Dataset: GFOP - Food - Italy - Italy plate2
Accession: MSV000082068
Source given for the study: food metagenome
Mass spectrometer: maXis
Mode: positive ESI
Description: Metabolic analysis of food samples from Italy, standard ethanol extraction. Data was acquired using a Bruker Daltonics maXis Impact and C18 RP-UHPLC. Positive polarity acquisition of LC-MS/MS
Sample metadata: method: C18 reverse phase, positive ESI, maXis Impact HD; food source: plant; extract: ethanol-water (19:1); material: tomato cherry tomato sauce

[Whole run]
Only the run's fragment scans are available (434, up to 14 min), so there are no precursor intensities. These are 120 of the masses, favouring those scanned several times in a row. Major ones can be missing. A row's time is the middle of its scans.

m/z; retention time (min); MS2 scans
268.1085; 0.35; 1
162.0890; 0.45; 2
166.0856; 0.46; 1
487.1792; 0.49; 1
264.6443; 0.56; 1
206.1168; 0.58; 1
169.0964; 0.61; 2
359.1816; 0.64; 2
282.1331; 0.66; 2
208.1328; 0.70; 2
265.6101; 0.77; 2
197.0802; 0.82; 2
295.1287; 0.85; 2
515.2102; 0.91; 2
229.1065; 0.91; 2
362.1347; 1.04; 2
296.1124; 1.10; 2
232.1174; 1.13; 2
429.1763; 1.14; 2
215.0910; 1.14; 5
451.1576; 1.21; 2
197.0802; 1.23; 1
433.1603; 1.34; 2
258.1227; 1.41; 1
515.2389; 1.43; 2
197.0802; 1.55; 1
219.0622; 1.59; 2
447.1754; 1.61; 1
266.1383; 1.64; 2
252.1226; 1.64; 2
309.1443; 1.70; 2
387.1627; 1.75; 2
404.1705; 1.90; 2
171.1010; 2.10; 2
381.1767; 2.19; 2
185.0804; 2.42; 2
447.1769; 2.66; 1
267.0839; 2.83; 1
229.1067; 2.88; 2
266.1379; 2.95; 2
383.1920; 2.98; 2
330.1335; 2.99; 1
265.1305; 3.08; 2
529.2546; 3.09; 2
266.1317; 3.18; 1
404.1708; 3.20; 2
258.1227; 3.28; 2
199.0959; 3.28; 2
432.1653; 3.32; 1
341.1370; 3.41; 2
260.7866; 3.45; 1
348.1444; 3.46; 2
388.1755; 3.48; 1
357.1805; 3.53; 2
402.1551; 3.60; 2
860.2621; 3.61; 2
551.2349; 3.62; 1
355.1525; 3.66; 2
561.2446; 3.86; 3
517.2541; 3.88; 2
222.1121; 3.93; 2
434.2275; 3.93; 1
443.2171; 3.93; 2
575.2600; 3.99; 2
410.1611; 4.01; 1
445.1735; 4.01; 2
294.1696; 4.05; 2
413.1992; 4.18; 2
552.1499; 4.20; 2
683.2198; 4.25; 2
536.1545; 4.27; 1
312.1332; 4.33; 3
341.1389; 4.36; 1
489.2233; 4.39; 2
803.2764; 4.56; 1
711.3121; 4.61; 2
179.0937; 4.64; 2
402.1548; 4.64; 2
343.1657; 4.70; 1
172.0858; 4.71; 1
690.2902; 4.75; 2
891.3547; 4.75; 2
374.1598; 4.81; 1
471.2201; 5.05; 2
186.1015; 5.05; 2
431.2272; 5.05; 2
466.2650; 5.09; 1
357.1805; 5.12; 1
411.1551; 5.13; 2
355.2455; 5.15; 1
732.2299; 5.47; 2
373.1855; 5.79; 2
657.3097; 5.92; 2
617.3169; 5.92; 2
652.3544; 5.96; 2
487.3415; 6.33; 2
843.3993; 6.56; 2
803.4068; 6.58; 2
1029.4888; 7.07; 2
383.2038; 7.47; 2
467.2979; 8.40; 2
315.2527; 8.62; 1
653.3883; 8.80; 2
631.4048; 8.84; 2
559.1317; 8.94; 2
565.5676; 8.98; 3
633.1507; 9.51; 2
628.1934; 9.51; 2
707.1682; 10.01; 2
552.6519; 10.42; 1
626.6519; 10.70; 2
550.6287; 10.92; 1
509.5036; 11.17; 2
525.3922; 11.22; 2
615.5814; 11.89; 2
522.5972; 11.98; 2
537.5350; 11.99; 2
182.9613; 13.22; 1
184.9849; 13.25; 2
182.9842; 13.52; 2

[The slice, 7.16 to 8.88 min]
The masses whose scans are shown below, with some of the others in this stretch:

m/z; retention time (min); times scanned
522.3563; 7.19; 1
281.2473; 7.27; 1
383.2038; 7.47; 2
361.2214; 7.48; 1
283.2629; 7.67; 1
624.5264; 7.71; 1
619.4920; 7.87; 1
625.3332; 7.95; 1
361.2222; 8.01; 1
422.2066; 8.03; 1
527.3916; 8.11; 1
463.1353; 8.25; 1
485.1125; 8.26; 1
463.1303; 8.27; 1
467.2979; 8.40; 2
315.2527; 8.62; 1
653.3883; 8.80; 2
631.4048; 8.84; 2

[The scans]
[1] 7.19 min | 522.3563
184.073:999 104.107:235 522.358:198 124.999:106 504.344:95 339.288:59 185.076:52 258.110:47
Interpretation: lysophosphatidylcholine; LPC 18:1; C26H52NO7P; [M+H]+.
Fragment ions:
- 522.358 C26H53NO7P+ precursor
- 504.344 C26H51NO6P+ loss of H2O
- 339.288 C21H39O3+
- 184.073 C5H15NO4P+
- 124.999 C2H6O4P+
- 104.107 C5H14NO+

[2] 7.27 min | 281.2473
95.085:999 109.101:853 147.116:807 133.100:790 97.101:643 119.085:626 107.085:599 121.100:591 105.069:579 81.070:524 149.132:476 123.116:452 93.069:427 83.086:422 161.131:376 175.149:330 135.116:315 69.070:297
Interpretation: Ion formula C18H33O2+; adduct and structure open.
Fragment ions:
- 149.132 C11H17+
- 147.116 C11H15+
- 135.116 C10H15+
- 133.100 C10H13+
- 123.116 C9H15+
- 121.100 C9H13+
- 119.085 C9H11+
- 109.101 C8H13+
- 107.085 C8H11+
- 105.069 C8H9+
- 97.101 C7H13+
- 95.085 C7H11+
- 93.069 C7H9+
- 83.086 C6H11+
- 81.070 C6H9+
- 69.070 C5H9+

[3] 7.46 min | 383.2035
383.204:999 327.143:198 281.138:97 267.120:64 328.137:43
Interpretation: Ion formula C18H32NaO7+; adduct and structure open. A better scan would help confirm this.

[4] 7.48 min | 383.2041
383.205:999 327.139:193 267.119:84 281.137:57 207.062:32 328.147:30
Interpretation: Tentatively Tributyl citrate, CCCCOC(=O)CC(O)(CC(=O)OCCCC)C(=O)OCCCC (C18H32O7, [M+Na]+).
Fragment ions:
- 383.205 C18H32NaO7+ precursor
- 327.139 C14H24NaO7+ loss of C4H8
- 281.137 C15H21O5+
- 267.119 C12H20NaO5+
- 207.062 C9H12NaO4+
Structure candidates for C18H32O7 [M+Na]+, most likely first:
- Tributyl citrate, CCCCOC(=O)CC(O)(CC(=O)OCCCC)C(=O)OCCCC: 0.68
- tris(2-methylpropyl) 2-hydroxypropane-1,2,3-tricarboxylate, CC(C)COC(=O)CC(O)(CC(=O)OCC(C)C)C(=O)OCC(C)C: 0.18
- not listed: 0.14

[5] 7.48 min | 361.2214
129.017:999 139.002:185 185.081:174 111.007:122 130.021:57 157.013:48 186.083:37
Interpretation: Appears at about the same time as scan 4, and the two masses fit one molecule, C18H32O7, as [M+Na]+ there and [M+H]+ here. Neutral formula C18H32O7 ([M+H]+); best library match Tributyl citrate, SMILES CCCCOC(=O)CC(O)(CC(=O)OCCCC)C(=O)OCCCC. A positional isomer or stereoisomer could give the same spectrum.
Fragment ions:
- 185.081 C9H13O4+
- 157.013 C6H5O5+
- 129.017 C5H5O4+
- 111.007 C5H3O3+

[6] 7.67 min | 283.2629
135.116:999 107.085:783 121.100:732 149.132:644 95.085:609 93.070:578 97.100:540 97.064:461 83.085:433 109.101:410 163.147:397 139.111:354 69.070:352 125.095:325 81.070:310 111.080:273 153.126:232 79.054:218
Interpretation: Ion formula C18H35O2+; adduct and structure open.
Fragment ions:
- 149.132 C11H17+
- 139.111 C9H15O+
- 135.116 C10H15+
- 125.095 C8H13O+
- 121.100 C9H13+
- 111.080 C7H11O+
- 109.101 C8H13+
- 107.085 C8H11+
- 97.100 C7H13+
- 97.064 C6H9O+
- 95.085 C7H11+
- 93.070 C7H9+
- 83.085 C6H11+
- 81.070 C6H9+
- 79.054 C6H7+
- 69.070 C5H9+

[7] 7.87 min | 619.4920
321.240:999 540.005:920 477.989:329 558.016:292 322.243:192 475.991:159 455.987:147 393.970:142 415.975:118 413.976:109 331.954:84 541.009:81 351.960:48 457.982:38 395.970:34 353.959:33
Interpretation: Ion formula C36H68NaO6+; adduct and structure open. Some main peaks are unassigned, so the spectrum may be mixed.

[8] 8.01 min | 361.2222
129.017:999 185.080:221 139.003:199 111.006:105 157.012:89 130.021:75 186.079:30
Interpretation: Tributyl citrate, C18H32O7, [M+H]+, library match (level 2). SMILES C(CC)COC(=O)CC(O)(CC(=O)OCCCC)C(=O)OCCCC. Class: Organic acids and derivatives > Carboxylic acids and derivatives.
Fragment ions:
- 185.080 C9H13O4+
- 157.012 C6H5O5+
- 129.017 C5H5O4+
- 111.006 C5H3O3+

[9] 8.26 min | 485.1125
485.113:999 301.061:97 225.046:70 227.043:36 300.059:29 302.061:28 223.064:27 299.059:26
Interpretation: Ion formula C23H21F3N2NaO3S+; adduct and structure open. Another ion of the same compound would help confirm this.

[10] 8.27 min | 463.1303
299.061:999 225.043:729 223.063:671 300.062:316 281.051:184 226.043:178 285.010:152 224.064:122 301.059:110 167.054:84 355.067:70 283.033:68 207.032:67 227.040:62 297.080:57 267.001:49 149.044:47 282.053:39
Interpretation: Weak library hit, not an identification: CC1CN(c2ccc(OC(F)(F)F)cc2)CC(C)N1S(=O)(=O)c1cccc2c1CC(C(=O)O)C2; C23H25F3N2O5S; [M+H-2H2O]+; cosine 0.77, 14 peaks.

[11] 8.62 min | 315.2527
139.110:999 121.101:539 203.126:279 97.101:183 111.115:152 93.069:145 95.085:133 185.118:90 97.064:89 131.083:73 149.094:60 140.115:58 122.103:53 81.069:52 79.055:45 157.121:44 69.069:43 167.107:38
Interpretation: C18H34O4, seen as [M+H]+. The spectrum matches Dibutyl sebacate, CCCCOC(=O)CCCCCCCCC(=O)OCCCC (MSI level 2).
Fragment ions:
- 203.126 C10H19O4+
- 157.121 C9H17O2+ from *CCCCC(=O)OCCCC
- 149.094 C10H13O+
- 139.110 C9H15O+
- 121.101 C9H13+
- 111.115 C8H15+
- 97.101 C7H13+
- 97.064 C6H9O+
- 95.085 C7H11+
- 93.069 C7H9+
- 81.069 C6H9+
- 79.055 C6H7+
- 69.069 C5H9+

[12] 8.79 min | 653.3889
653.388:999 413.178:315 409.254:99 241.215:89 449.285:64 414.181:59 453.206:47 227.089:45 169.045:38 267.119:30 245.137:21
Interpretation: Ion C33H58NaO11+, likely [M+Na]+ of C33H58O11; structure open. Likely class: Carboxylic acids and derivatives.
Fragment ions:
- 653.388 C33H58NaO11+ precursor
- 453.206 C21H34NaO9+
- 267.119 C12H20NaO5+
- 245.137 C12H21O5+
- 241.215 C15H29O2+
- 169.045 C6H10NaO4+

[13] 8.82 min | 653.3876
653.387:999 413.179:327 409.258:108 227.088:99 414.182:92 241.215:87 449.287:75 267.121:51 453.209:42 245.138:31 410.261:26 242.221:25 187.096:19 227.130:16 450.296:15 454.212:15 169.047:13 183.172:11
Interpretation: Ion C33H58NaO11+, likely [M+Na]+ of C33H58O11; structure open. Likely class: Carboxylic acids and derivatives.
Fragment ions:
- 653.387 C33H58NaO11+ precursor
- 453.209 C21H34NaO9+
- 413.179 C20H29O9+
- 409.258 C23H37O6+
- 245.138 C12H21O5+
- 241.215 C15H29O2+
- 227.088 C9H16NaO5+
- 187.096 C9H15O4+

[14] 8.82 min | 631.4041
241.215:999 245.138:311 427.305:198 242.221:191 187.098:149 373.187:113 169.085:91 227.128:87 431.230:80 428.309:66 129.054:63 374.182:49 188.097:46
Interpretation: Comes out with scan 12, and the two masses fit one molecule, C33H58O11, as [M+Na]+ there and [M+H]+ here. That would make the ion C33H59O11+.
Fragment ions:
- 427.305 C24H43O6+
- 245.138 C12H21O5+
- 241.215 C15H29O2+
- 227.128 C12H19O4+
- 169.085 C9H13O3+
- 129.054 C6H9O3+

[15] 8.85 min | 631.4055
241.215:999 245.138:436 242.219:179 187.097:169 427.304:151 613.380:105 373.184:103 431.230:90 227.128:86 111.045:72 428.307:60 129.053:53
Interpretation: Elutes with scan 12, and together they fit one molecule, C33H58O11, as [M+Na]+ there and [M+H]+ here. That would make the ion C33H59O11+.
Fragment ions:
- 427.304 C24H43O6+
- 373.184 C18H29O8+
- 245.138 C12H21O5+
- 241.215 C15H29O2+
- 227.128 C12H19O4+
- 187.097 C9H15O4+

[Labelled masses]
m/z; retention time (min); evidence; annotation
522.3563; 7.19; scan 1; LPC 18:1, C26H52NO7P [M+H]+
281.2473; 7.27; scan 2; C18H33O2+
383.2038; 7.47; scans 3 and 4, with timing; probably [M+Na]+ of the molecule that gives 361.2214 (putatively Tributyl citrate), usually a lab contaminant
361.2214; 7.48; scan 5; putatively Tributyl citrate, C18H32O7 [M+H]+, usually a lab contaminant
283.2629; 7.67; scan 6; C18H35O2+
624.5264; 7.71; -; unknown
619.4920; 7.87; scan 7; probably C36H68NaO6+ (the spectrum may be mixed)
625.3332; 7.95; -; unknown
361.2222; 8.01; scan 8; putatively Tributyl citrate, C18H32O7 [M+H]+, usually a lab contaminant
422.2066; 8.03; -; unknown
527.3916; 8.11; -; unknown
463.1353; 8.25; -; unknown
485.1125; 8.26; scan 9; probably C23H21F3N2NaO3S+
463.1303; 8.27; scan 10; unknown
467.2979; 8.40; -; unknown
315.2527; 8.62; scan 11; putatively Dibutyl sebacate, C18H34O4 [M+H]+, usually a lab contaminant
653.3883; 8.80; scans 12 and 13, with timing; probably [M+Na]+ of the molecule that gives 631.4048 (C33H58O11)
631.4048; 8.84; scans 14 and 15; probably C33H58O11 [M+H]+

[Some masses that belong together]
- At 7.48 min, 2 masses probably come from one molecule, putatively Tributyl citrate (C18H32O7), usually a lab contaminant: 361.2214 [M+H]+ and 383.2038 [M+Na]+.
- At 8.84 min, 2 masses probably come from one molecule, C33H58O11: 631.4048 [M+H]+ and 653.3883 [M+Na]+.